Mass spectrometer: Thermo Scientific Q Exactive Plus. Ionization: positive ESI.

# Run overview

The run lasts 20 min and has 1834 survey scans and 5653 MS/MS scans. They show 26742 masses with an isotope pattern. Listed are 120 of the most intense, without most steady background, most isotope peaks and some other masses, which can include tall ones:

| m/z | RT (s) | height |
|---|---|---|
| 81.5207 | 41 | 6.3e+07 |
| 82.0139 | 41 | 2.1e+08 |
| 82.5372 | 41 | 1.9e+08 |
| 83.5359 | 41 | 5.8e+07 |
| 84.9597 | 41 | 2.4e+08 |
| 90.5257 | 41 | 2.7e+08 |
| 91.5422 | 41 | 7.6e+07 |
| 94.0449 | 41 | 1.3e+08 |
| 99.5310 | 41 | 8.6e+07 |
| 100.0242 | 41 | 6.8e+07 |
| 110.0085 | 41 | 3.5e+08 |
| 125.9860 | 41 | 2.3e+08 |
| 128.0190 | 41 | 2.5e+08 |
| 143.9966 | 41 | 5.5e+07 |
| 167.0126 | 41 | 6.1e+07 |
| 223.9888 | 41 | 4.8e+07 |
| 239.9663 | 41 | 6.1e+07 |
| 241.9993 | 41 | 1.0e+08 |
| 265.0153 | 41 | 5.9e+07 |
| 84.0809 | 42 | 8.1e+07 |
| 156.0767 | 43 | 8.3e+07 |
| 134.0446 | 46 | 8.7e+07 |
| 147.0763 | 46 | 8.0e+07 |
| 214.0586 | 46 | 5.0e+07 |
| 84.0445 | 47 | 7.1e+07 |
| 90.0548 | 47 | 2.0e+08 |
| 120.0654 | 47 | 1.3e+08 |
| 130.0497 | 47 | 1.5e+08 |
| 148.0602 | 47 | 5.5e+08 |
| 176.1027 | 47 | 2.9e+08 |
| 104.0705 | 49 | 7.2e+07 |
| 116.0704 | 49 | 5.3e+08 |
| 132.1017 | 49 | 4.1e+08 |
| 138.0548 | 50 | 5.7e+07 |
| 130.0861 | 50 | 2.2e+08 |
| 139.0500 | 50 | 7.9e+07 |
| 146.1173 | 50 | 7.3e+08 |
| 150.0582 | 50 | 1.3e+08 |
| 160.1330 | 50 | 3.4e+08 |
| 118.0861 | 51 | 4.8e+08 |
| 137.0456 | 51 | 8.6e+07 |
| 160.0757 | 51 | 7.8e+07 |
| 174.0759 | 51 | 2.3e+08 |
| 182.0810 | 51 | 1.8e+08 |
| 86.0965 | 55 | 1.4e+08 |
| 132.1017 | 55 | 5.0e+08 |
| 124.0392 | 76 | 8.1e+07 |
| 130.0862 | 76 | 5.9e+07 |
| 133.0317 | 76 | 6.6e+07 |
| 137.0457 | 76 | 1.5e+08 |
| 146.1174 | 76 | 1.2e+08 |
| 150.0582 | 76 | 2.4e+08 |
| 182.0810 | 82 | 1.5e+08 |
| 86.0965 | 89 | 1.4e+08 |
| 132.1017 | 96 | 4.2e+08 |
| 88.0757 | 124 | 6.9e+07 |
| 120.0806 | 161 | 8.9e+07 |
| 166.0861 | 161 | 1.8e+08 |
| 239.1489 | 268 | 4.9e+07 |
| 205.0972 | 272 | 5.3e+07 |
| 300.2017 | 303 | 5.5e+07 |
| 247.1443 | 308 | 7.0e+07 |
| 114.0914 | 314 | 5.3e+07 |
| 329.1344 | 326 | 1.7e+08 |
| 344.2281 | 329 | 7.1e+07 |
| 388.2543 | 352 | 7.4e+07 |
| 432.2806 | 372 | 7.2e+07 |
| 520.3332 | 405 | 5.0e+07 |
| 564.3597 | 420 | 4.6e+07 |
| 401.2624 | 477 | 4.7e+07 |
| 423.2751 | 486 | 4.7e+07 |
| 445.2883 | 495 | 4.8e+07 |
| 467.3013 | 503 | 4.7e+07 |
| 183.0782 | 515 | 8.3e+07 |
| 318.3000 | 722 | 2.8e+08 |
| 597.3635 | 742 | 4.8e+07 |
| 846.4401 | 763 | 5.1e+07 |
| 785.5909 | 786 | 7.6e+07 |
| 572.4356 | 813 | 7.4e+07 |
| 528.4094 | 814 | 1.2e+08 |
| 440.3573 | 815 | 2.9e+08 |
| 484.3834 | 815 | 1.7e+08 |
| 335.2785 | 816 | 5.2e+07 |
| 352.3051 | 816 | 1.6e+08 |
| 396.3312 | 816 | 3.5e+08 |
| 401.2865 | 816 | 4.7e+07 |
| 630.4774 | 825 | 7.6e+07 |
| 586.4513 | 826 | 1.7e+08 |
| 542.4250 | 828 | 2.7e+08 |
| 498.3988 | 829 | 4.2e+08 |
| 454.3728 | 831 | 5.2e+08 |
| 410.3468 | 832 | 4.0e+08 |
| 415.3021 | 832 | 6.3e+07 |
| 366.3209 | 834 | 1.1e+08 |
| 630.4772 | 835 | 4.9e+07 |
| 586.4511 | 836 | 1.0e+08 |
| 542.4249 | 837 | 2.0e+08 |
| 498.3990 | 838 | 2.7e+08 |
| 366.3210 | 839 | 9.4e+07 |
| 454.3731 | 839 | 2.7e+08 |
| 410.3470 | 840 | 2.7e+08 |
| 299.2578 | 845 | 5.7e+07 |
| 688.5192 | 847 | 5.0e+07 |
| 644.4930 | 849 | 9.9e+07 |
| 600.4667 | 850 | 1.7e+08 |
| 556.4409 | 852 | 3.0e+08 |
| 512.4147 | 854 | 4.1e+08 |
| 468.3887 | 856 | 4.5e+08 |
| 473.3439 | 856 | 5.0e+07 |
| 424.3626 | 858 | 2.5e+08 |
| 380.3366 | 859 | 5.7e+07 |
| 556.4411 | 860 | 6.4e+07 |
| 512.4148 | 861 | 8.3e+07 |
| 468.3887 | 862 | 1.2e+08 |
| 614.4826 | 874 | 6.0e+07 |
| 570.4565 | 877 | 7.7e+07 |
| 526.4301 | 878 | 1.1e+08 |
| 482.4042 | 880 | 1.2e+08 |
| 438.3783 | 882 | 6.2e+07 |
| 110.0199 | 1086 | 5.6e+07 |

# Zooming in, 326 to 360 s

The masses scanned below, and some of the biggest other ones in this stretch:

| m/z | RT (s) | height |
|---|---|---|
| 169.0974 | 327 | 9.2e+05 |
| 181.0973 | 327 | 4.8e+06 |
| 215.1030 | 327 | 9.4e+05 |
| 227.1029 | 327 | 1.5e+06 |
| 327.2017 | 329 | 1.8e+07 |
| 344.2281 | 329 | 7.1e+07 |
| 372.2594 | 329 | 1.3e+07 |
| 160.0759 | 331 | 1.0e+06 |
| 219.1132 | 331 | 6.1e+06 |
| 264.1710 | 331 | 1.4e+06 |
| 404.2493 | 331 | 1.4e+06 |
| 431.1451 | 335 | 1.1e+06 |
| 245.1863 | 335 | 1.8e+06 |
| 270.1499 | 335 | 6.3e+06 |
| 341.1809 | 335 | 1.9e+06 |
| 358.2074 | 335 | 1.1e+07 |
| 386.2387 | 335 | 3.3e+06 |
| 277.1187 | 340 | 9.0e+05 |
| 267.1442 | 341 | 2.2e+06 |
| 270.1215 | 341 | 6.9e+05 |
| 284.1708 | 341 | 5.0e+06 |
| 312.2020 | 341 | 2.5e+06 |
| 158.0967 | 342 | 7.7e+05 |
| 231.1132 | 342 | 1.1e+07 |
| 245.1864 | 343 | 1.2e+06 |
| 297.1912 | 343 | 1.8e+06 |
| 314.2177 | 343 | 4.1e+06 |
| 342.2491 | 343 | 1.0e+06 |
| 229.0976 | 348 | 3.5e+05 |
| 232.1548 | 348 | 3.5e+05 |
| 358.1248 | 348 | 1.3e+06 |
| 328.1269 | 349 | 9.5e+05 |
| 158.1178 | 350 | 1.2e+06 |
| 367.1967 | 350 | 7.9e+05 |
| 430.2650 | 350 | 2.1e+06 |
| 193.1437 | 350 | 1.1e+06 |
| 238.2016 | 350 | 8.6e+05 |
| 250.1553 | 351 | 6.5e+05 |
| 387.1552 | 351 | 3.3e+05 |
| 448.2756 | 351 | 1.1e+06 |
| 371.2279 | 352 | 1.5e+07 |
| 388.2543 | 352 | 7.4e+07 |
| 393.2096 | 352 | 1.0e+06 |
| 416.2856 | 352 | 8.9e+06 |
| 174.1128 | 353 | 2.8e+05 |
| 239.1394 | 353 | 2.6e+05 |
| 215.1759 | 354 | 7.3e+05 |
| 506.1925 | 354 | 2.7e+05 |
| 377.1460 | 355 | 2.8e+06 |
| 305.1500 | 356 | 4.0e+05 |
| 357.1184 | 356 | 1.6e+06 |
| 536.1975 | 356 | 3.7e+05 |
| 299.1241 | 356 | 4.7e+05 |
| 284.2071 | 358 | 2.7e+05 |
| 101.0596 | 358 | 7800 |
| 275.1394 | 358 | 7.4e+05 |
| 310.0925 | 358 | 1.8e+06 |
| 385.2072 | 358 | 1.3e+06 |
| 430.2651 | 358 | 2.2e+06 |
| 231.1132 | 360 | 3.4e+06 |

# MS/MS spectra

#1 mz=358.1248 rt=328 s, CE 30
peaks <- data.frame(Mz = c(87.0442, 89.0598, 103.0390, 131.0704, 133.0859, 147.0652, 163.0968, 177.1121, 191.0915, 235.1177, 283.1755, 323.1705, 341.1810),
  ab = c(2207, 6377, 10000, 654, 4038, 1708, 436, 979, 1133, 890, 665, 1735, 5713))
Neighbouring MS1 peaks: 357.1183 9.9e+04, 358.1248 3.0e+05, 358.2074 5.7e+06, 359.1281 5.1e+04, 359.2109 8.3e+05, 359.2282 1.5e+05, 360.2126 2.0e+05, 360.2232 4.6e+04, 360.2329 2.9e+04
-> Low-mass fragments fit 131.0704 C6H11O3+, 103.0390 C4H7O3+, 89.0598 C4H9O2+, 87.0442 C4H7O2+. Possible markers: 89.0598 (polyethylene glycol unit). The spectrum may be mixed.

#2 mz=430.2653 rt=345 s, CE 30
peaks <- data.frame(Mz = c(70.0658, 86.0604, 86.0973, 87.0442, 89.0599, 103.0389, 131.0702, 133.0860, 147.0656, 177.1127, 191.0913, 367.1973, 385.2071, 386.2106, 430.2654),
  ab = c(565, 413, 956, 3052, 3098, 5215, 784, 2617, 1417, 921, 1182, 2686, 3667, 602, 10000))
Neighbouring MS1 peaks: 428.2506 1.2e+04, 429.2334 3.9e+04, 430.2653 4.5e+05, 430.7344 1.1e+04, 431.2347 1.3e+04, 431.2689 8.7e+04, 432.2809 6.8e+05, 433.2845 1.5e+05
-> Ion C18H40NO10+, likely [M+NH4]+ of C18H36O10; structure open. Estimated probability 0.92.
Peak assignments: m/z 87.0442 C4H7O2+; m/z 89.0599 C4H9O2+; m/z 103.0389 C4H7O3+; m/z 131.0702 C6H11O3+; m/z 147.0656 C6H11O4+; m/z 177.1127 C8H17O4+; m/z 191.0913 C8H15O5+; m/z 367.1973 C16H31O9+; m/z 385.2071 C16H33O10+; m/z 430.2654 C18H40NO10+ (precursor)
Possible structures for C18H36O10 [M+NH4]+ (probability): CCOC(=O)COCCOCCOCCOCCOCCOCCOCCO (35%); COC(=O)CCOCCOCCOCCOCCOCCOCCOCCO (13%); not listed (52%)

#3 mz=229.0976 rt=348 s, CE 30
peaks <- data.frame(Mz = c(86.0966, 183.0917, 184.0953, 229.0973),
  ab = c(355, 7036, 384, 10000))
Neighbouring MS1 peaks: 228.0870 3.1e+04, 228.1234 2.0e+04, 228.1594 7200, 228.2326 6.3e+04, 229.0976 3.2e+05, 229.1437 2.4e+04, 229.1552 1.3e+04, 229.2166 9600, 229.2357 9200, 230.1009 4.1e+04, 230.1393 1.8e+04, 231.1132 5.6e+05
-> Ion formula probably C13H13N2O2+. Estimated probability 0.76.
Peak assignments: m/z 183.0917 C12H11N2+; m/z 229.0973 C13H13N2O2+ (precursor)
Possible structures for C13H12N2O2 [M+H]+ (probability): CC1=NC(C(=O)O)Cc2c1[nH]c1ccccc21 (32%); not listed (68%)

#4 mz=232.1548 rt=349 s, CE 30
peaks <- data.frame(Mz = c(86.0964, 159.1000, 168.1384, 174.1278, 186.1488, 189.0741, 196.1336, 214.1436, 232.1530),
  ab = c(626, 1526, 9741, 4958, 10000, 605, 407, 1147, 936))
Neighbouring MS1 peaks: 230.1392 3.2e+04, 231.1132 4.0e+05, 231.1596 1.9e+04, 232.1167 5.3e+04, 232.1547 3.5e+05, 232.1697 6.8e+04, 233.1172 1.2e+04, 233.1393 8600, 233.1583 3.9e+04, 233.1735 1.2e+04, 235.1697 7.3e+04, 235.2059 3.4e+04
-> The ion is C11H22NO4+. Estimated probability 1.00. Class: Carboxylic acids and derivatives.
Peak assignments: m/z 86.0964 C5H12N+; m/z 168.1384 C10H18NO+; m/z 186.1488 C10H20NO2+; m/z 196.1336 C11H18NO2+; m/z 214.1436 C11H20NO3+; m/z 232.1530 C11H22NO4+ (precursor)

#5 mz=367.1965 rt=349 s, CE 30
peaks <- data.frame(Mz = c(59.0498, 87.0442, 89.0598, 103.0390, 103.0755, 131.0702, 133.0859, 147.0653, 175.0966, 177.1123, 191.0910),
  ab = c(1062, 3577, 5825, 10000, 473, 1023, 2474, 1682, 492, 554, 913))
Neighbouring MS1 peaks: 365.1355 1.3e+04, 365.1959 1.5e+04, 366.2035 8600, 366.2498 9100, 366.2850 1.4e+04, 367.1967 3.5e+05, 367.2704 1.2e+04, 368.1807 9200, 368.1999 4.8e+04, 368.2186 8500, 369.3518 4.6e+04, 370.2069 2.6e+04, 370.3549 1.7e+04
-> Elutes with scan 2, which has this ion among its fragments, so it may be a piece formed before the scan. From this scan alone: Ion C16H31O9+, likely [M+H]+ of C16H30O9; structure open. Estimated probability 0.93.
Peak assignments: m/z 59.0498 C3H7O+; m/z 87.0442 C4H7O2+; m/z 89.0598 C4H9O2+; m/z 103.0390 C4H7O3+; m/z 103.0755 C5H11O2+; m/z 131.0702 C6H11O3+; m/z 147.0653 C6H11O4+; m/z 175.0966 C8H15O4+; m/z 177.1123 C8H17O4+; m/z 191.0910 C8H15O5+
Possible structures for C16H30O9 [M+H]+ (probability): O=C1COCCOCCOCCOCCOCCOCCOCCO1 (in silico) (17%); not listed (83%)

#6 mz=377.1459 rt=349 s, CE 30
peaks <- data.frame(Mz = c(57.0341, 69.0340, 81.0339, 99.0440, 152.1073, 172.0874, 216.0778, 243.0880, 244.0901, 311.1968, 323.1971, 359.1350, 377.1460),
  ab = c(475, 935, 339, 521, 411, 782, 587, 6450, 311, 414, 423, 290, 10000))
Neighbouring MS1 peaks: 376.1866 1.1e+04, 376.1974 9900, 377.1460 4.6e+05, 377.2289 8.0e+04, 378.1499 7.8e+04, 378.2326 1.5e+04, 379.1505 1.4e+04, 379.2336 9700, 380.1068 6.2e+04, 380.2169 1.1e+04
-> [M+H]+ of Riboflavin (C17H20N4O6); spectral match. Cc1cc2nc3c(O)nc(=O)nc-3n(CC(O)C(O)C(O)CO)c2cc1C.
Peak assignments: m/z 57.0341 C3H5O+; m/z 69.0340 C4H5O+; m/z 81.0339 C5H5O+; m/z 99.0440 C5H7O2+; m/z 172.0874 C10H10N3+; m/z 243.0880 C12H11N4O2+ (piece *n1c2nc(=O)nc(O)c-2nc2cc(C)c(C)cc21); m/z 359.1350 C17H19N4O5+; m/z 377.1460 C17H21N4O6+ (precursor)

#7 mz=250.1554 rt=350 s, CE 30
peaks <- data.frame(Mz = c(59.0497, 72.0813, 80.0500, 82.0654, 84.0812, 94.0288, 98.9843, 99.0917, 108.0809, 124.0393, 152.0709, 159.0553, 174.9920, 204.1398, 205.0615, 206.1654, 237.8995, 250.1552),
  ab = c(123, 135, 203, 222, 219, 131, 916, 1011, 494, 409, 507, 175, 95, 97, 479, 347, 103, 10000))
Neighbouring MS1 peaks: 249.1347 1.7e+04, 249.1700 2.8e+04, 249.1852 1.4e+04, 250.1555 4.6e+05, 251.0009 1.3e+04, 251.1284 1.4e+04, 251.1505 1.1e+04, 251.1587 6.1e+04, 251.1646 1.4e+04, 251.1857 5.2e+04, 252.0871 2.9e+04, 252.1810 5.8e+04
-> Neutral losses: CO2 to 206.1654. Low-mass fragments fit 152.0709 C8H10NO2+, 124.0393 C6H6NO2+, 108.0809 C7H10N+, 99.0917 C5H11N2+, 94.0288 C5H4NO+, 84.0812 C5H10N+, 82.0654 C5H8N+, 80.0500 C5H6N+, 72.0813 C4H10N+, 59.0497 C3H7O+. Possible markers: 84.0812 (lysine or pipecolate immonium).

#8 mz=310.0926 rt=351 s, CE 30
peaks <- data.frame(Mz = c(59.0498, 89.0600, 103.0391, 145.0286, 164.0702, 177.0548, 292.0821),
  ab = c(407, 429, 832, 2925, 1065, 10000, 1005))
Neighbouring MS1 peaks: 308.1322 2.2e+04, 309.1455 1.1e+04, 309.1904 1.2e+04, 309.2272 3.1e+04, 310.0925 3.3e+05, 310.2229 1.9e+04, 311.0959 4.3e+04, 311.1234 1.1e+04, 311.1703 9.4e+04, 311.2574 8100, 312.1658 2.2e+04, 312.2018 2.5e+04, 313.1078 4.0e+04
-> Tentatively Feruloylaspartic acid, COc1cc(C=CC(=O)NC(CC(=O)O)C(=O)O)ccc1O (C14H15NO7, [M+H]+). Estimated probability 0.64.
Peak assignments: m/z 59.0498 C3H7O+; m/z 89.0600 C4H9O2+; m/z 103.0391 C4H7O3+; m/z 145.0286 C9H5O2+; m/z 164.0702 C9H10NO2+; m/z 177.0548 C10H9O3+; m/z 292.0821 C14H14NO6+
Possible structures for C14H15NO7 [M+H]+ (probability): Feruloylaspartic acid, COc1cc(C=CC(=O)NC(CC(=O)O)C(=O)O)ccc1O (64%); COc1cc(C=CC(=O)OCC=CCO[N+](=O)[O-])ccc1O (7%); not listed (29%)

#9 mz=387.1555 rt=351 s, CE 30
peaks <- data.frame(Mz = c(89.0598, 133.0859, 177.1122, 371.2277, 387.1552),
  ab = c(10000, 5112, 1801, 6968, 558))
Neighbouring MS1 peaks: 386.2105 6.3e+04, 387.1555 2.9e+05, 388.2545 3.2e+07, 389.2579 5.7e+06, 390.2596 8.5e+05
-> Low-mass fragments fit 89.0598 C4H9O2+. Possible markers: 89.0598 (polyethylene glycol unit).

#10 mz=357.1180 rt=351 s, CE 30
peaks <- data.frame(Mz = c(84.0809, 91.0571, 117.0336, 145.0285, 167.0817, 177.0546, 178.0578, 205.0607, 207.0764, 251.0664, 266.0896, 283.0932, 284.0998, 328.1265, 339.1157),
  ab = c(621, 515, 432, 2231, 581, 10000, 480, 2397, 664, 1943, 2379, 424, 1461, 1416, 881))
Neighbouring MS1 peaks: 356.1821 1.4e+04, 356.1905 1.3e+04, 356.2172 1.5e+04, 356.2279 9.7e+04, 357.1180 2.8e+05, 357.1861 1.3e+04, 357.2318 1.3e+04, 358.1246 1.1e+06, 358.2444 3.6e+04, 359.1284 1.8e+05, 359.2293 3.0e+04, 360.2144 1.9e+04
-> Neutral losses: C6H12O6 to 177.0546. Low-mass fragments fit 167.0817 C8H11N2O2+, 84.0809 C5H10N+.

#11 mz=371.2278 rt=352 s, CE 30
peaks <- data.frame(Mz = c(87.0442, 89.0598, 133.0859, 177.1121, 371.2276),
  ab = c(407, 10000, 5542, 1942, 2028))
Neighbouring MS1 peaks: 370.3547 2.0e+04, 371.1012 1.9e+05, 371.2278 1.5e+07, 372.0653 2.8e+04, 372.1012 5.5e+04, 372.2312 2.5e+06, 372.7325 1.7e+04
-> The ion is C16H35O9+. Estimated probability 0.99.
Peak assignments: m/z 87.0442 C4H7O2+; m/z 89.0598 C4H9O2+; m/z 177.1121 C8H17O4+; m/z 371.2276 C16H35O9+ (precursor)

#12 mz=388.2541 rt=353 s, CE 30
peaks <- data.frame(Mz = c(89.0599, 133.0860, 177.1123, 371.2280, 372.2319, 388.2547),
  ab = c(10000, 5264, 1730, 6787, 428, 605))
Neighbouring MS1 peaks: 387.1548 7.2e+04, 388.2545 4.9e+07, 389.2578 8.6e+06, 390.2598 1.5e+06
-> Elutes with scan 11, and the two masses fit one molecule, C16H34O9, as [M+H]+ there and [M+NH4]+ here. Best structure, with high confidence: Octaethylene glycol, OCCOCCOCCOCCOCCOCCOCCOCCO (C16H34O9, [M+NH4]+). Estimated probability 0.92. Class: Organooxygen compounds.
Peak assignments: m/z 89.0599 C4H9O2+ (piece *CCOCCO); m/z 177.1123 C8H17O4+ (piece *CCOCCOCCOCCO); m/z 371.2280 C16H35O9+; m/z 388.2547 C16H38NO9+ (precursor)
Possible structures for C16H34O9 [M+NH4]+ (probability): Octaethylene glycol, OCCOCCOCCOCCOCCOCCOCCOCCO (92%); not listed (8%)

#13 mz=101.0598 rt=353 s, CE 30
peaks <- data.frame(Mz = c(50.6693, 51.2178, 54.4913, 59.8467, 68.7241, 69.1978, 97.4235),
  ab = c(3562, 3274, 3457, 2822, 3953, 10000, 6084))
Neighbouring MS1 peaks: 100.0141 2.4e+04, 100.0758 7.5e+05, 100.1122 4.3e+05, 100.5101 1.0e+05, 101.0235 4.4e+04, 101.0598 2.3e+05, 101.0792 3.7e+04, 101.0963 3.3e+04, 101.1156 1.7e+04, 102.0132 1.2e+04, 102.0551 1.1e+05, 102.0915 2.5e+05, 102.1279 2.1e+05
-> Ion formula probably C5H9O2+. May be an in-source fragment. Much of the strong signal is not assigned to this ion. The spectrum may be mixed.

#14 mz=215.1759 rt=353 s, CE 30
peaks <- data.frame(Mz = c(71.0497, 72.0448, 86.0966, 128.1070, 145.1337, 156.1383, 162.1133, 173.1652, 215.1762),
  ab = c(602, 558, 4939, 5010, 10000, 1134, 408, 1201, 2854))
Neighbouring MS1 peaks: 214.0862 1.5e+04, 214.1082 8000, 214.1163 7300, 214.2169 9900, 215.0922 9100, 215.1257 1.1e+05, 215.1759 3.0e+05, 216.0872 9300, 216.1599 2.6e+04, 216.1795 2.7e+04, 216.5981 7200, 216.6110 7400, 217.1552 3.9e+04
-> Level 3: related to the [M+H]+ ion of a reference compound, CCC(=O)NCCCCCNC(C)=O, with +CH2 (+14.0157 Da). So [M+H]+ of C11H22N2O2. Most simply one more CH2 (methylated form or homolog), position undetermined.
Peak assignments: m/z 71.0497 C4H7O+; m/z 72.0448 C3H6NO+; m/z 86.0966 C5H12N+; m/z 128.1070 C7H14NO+; m/z 145.1337 C7H17N2O+; m/z 156.1383 C9H18NO+; m/z 173.1652 C9H21N2O+; m/z 215.1762 C11H23N2O2+ (precursor)

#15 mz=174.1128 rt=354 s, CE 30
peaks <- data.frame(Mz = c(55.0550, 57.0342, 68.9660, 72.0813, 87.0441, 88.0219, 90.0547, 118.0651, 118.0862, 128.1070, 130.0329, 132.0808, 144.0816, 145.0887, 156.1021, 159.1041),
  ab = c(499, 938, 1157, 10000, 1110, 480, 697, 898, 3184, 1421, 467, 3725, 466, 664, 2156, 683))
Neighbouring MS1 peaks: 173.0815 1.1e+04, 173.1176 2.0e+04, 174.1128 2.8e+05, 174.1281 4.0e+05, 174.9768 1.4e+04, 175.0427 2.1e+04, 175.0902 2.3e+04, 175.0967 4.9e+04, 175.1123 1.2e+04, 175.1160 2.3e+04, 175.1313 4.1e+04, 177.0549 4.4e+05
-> Ion C8H16NO3+, likely [M+H]+ of C8H15NO3; structure open. Estimated probability 0.92.
Peak assignments: m/z 55.0550 C4H7+; m/z 57.0342 C3H5O+; m/z 72.0813 C4H10N+; m/z 87.0441 C4H7O2+; m/z 90.0547 C3H8NO2+; m/z 118.0862 C5H12NO2+; m/z 128.1070 C7H14NO+; m/z 156.1021 C8H14NO2+

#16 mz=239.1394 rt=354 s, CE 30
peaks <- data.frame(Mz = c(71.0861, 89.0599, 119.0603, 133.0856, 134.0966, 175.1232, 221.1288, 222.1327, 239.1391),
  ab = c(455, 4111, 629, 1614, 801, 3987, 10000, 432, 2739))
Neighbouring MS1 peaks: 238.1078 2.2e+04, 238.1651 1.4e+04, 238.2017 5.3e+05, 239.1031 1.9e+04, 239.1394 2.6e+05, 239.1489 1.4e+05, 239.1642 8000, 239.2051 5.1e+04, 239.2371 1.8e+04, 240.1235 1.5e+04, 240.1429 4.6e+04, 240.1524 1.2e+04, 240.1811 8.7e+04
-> Ion C12H19N2O3+, likely [M+H]+ of C12H18N2O3; structure open. Estimated probability 0.91.
Peak assignments: m/z 71.0861 C5H11+; m/z 119.0603 C7H7N2+; m/z 134.0966 C9H12N+; m/z 175.1232 C11H15N2+; m/z 221.1288 C12H17N2O2+; m/z 239.1391 C12H19N2O3+ (precursor)

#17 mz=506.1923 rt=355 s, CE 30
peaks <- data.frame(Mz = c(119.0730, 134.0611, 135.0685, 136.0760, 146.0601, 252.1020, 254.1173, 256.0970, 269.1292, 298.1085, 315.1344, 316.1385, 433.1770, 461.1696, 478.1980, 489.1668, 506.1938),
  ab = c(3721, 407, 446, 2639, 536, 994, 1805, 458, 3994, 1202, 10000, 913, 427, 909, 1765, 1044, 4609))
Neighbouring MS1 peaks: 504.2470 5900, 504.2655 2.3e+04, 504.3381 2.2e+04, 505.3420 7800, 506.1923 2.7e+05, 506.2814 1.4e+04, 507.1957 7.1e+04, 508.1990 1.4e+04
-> Ion C27H28N3O7+, likely [M+H]+ of C27H27N3O7; structure open. Estimated probability 0.97.
Peak assignments: m/z 119.0730 C8H9N+•; m/z 136.0760 C8H10NO+; m/z 146.0601 C9H8NO+; m/z 252.1020 C16H14NO2+; m/z 254.1173 C16H16NO2+; m/z 256.0970 C15H14NO3+; m/z 269.1292 C16H17N2O2+; m/z 298.1085 C17H16NO4+; m/z 315.1344 C17H19N2O4+; m/z 433.1770 C25H25N2O5+; m/z 461.1696 C26H25N2O6+; m/z 478.1980 C26H28N3O6+; m/z 489.1668 C27H25N2O7+; m/z 506.1938 C27H28N3O7+ (precursor)
Possible structures for C27H27N3O7 [M+H]+ (probability): NC1Cc2ccc(O)c(c2)Oc2ccc(cc2)CC(C(=O)O)NC(=O)C(Cc2ccc(O)cc2)NC1=O (in silico) (14%); NC1Cc2ccc(cc2)Oc2cc(ccc2O)CC(C(=O)O)N=C(O)C(Cc2ccc(O)cc2)N=C1O (in silico) (3%); not listed (83%)

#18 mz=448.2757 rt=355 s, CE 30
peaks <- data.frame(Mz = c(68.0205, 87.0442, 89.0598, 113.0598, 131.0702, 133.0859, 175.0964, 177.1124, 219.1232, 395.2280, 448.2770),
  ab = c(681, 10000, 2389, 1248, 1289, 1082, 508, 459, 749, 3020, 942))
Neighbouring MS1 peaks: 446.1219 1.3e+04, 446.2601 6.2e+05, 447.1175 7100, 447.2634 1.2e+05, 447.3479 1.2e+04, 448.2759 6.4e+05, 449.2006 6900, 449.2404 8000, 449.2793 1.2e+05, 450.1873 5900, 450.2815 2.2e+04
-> Ion formula probably C18H42NO11+. Estimated probability 0.66.
Peak assignments: m/z 87.0442 C4H7O2+; m/z 89.0598 C4H9O2+; m/z 113.0598 C6H9O2+; m/z 131.0702 C6H11O3+; m/z 175.0964 C8H15O4+; m/z 177.1124 C8H17O4+; m/z 219.1232 C10H19O5+; m/z 395.2280 C18H35O9+; m/z 448.2770 C18H42NO11+ (precursor)

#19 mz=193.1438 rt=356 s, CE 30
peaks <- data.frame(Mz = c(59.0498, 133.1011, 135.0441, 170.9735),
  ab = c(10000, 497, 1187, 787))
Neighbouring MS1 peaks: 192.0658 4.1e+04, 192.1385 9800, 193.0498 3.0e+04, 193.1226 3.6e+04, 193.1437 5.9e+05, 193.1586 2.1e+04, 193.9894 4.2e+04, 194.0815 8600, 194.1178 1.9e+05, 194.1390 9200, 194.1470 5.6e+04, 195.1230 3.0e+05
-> Ion C9H21O4+, likely [M+H]+ of C9H20O4; structure open. Estimated probability 0.97.
Peak assignments: m/z 59.0498 C3H7O+
Possible structures for C9H20O4 [M+H]+ (probability): 2-[2-(2-hydroxypropoxy)propoxy]propan-1-ol, CC(O)COC(C)COC(C)CO (34%); 3-[3-(3-hydroxypropoxy)propoxy]propan-1-ol, OCCCOCCCOCCCO (28%); 1-[2-(2-hydroxypropoxy)propoxy]propan-2-ol, CC(O)COCC(C)OCC(C)O (5%); not listed (33%)

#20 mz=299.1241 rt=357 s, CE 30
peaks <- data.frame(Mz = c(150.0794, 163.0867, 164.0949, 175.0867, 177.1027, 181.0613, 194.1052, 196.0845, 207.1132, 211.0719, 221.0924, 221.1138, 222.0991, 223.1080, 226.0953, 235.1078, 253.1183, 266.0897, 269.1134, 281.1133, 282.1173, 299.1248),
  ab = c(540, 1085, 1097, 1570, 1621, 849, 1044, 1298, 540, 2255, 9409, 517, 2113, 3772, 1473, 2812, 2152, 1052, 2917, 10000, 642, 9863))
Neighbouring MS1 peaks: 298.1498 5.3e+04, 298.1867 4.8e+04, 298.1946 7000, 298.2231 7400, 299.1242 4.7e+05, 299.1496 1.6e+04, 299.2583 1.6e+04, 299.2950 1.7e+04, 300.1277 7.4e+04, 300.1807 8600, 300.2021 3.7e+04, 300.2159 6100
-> Ion formula probably C13H19N2O6+. Estimated probability 0.89.
Peak assignments: m/z 163.0867 C9H11N2O+; m/z 164.0949 C9H12N2O+•; m/z 175.0867 C10H11N2O+; m/z 177.1027 C10H13N2O+; m/z 181.0613 C8H9N2O3+; m/z 194.1052 C10H14N2O2+•; m/z 196.0845 C9H12N2O3+•; m/z 207.1132 C11H15N2O2+; m/z 211.0719 C9H11N2O4+; m/z 221.0924 C11H13N2O3+; m/z 222.0991 C11H14N2O3+•; m/z 223.1080 C11H15N2O3+; m/z 226.0953 C10H14N2O4+•; m/z 235.1078 C12H15N2O3+; m/z 253.1183 C12H17N2O4+; m/z 266.0897 C12H14N2O5+•; m/z 269.1134 C12H17N2O5+; m/z 281.1133 C13H17N2O5+; m/z 299.1248 C13H19N2O6+ (precursor)

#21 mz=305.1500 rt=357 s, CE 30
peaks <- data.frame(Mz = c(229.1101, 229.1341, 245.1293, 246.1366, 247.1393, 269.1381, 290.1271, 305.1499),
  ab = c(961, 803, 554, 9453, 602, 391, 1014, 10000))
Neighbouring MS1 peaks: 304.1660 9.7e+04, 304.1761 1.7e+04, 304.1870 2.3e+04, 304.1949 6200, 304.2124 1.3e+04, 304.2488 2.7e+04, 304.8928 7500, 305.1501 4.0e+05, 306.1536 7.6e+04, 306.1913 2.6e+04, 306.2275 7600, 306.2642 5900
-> Ranked ion formulas (unconfirmed): C16H21N2O4+ 0.86. If right, neutral C16H20N2O4, [M+H]+. Under C16H21N2O4+: assigned ions: 245.1293 C14H17N2O2+, 229.1341 C14H17N2O+.

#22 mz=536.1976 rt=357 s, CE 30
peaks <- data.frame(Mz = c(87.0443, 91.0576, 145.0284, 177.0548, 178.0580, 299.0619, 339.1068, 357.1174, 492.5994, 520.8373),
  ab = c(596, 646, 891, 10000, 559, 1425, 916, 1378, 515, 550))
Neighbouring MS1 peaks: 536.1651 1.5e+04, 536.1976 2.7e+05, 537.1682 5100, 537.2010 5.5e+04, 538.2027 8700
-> Ion C22H34NO14+, likely [M+NH4]+ of C22H30O14; structure open. Estimated probability 0.97.
Peak assignments: m/z 87.0443 C4H7O2+; m/z 145.0284 C9H5O2+; m/z 177.0548 C10H9O3+; m/z 299.0619 C9H15O11+; m/z 339.1068 C16H19O8+; m/z 357.1174 C16H21O9+
Possible structures for C22H30O14 [M+NH4]+ (probability): Sibiricose A5, COc1cc(C=CC(=O)OC2C(O)C(CO)OC2(CO)OC2OC(CO)C(O)C(O)C2O)ccc1O (13%); COc1cc(C=CC(=O)OCC2OC(CO)(OC3OC(CO)C(O)C(O)C3O)C(O)C2O)ccc1O (6%); Arillatose B, COc1cc(C=CC(=O)OCC2OC(OC3(CO)OC(CO)C(O)C3O)C(O)C(O)C2O)ccc1O (6%); not listed (75%)

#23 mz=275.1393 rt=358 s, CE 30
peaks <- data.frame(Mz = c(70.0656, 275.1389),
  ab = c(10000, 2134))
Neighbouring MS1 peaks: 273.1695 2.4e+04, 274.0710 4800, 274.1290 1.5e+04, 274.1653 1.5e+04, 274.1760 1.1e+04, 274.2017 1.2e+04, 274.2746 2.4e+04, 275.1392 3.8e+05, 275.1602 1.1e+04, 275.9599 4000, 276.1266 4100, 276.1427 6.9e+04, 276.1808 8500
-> Ion C15H19N2O3+, likely [M+H]+ of C15H18N2O3; structure open. Estimated probability 0.99.
Peak assignments: m/z 70.0656 C4H8N+; m/z 275.1389 C15H19N2O3+ (precursor)
Possible structures for C15H18N2O3 [M+H]+ (probability): O=C(O)C1Cc2ccccc2CN1C(=O)C1CCCN1 (15%); not listed (85%)

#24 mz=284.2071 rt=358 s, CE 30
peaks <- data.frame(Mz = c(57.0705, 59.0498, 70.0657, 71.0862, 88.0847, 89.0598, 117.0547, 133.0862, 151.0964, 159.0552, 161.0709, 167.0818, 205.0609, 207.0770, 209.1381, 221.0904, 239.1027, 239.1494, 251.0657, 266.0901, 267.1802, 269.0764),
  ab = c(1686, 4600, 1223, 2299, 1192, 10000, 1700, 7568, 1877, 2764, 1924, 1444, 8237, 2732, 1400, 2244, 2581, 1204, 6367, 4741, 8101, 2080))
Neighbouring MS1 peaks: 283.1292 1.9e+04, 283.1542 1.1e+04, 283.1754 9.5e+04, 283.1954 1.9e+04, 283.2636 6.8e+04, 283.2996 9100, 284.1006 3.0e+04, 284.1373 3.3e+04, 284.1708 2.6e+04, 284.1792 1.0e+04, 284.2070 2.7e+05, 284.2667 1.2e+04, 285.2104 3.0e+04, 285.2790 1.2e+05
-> Ion C12H30NO6+, likely [M+NH4]+ of C12H26O6; structure open. This scan alone may not settle the call. Estimated probability 0.93.
Peak assignments: m/z 57.0705 C4H9+; m/z 59.0498 C3H7O+; m/z 71.0862 C5H11+; m/z 89.0598 C4H9O2+; m/z 117.0547 C5H9O3+; m/z 151.0964 C6H15O4+; m/z 209.1381 C9H21O5+; m/z 239.1494 C10H23O6+; m/z 267.1802 C12H27O6+
Possible structures for C12H26O6 [M+NH4]+ (probability): CC(CO)OCC(C)OCCOCCOCCO (in silico) (4%); CC(O)COC(C)COCCOCCOCCO (in silico) (4%); COCCOCCOCCOCCOC(C)CO (3%); not listed (89%)

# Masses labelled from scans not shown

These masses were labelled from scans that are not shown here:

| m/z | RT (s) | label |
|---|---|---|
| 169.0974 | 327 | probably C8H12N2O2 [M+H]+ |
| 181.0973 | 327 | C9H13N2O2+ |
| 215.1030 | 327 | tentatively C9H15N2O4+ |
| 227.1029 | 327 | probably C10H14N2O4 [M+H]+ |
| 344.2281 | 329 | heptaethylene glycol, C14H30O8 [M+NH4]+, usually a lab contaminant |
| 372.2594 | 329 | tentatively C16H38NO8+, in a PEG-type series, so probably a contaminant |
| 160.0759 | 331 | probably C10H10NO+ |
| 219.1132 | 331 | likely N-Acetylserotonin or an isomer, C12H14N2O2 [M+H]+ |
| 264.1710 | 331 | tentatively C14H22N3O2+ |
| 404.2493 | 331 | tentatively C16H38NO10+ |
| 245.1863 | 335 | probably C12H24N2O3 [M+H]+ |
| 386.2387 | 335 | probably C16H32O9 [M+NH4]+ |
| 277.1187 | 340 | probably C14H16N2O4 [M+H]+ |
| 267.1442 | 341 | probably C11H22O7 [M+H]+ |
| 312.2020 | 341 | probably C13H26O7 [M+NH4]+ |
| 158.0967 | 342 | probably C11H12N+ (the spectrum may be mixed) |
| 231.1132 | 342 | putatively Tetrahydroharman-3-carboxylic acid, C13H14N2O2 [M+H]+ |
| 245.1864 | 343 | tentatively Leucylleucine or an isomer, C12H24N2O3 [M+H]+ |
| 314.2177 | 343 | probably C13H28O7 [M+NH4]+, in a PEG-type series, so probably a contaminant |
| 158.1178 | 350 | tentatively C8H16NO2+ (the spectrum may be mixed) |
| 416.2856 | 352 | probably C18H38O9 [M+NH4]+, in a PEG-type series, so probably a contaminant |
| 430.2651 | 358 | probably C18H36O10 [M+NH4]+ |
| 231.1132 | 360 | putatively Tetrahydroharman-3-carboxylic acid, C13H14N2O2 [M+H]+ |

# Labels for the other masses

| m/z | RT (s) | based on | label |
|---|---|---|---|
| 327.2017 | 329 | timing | probably [M+H]+ of the molecule that gives 344.2281 (heptaethylene glycol), usually a lab contaminant |
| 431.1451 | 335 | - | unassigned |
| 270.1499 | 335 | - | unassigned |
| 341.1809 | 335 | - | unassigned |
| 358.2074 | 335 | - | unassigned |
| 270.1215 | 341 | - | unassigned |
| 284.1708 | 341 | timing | probably [M+NH4]+ of the molecule that gives 267.1442 (C11H22O7) |
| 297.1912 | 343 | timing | probably [M+H]+ of the molecule that gives 314.2177 (C13H28O7), in a PEG-type series, so probably a contaminant |
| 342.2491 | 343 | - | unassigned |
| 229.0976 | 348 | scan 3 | tentatively C13H13N2O2+ |
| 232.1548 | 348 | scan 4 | C11H22NO4+ |
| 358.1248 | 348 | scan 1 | unassigned |
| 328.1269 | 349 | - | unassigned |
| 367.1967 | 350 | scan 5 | probably C16H30O9 [M+H]+ |
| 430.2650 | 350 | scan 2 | probably C18H36O10 [M+NH4]+ |
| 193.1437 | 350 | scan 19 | probably C9H20O4 [M+H]+ |
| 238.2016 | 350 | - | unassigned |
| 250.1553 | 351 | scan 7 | unassigned |
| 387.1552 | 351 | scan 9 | unassigned |
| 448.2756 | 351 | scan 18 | tentatively C18H42NO11+ |
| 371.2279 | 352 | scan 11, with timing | probably [M+H]+ of the molecule that gives 388.2543 (Octaethylene glycol), usually a lab contaminant |
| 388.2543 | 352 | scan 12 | Octaethylene glycol, C16H34O9 [M+NH4]+, usually a lab contaminant |
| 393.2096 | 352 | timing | probably [M+Na]+ of the molecule that gives 388.2543 (Octaethylene glycol), usually a lab contaminant |
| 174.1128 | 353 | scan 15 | probably C8H15NO3 [M+H]+ |
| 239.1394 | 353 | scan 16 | probably C12H18N2O3 [M+H]+ |
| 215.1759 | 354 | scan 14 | probably C11H22N2O2 [M+H]+ |
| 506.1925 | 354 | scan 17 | probably C27H27N3O7 [M+H]+ |
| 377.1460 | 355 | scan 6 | putatively Riboflavin, C17H20N4O6 [M+H]+ |
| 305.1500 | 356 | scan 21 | unassigned |
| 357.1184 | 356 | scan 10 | unassigned |
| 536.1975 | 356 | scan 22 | probably C22H30O14 [M+NH4]+ |
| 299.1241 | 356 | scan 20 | tentatively C13H19N2O6+ |
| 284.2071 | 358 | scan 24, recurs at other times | probably C12H26O6 [M+NH4]+ (perhaps background, or a peak's tail) |
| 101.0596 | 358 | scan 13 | tentatively C5H9O2+ (the spectrum may be mixed) |
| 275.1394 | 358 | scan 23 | probably C15H18N2O3 [M+H]+ |
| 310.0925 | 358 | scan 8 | tentatively Feruloylaspartic acid, C14H15NO7 [M+H]+ |
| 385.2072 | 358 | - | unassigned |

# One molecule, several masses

- At 329 s, 2 masses probably come from one molecule, heptaethylene glycol (C14H30O8), usually a lab contaminant: 344.2281 [M+NH4]+ and 327.2017 [M+H]+.
- At 341 s, 2 masses probably come from one molecule, C11H22O7: 267.1442 [M+H]+ and 284.1708 [M+NH4]+.
- At 343 s, 2 masses probably come from one molecule, C13H28O7, in a PEG-type series, so probably a contaminant: 314.2177 [M+NH4]+ and 297.1912 [M+H]+.
- At 352 s, 3 masses probably come from one molecule, Octaethylene glycol (C16H34O9), usually a lab contaminant: 388.2543 [M+NH4]+, 371.2279 [M+H]+ and 393.2096 [M+Na]+.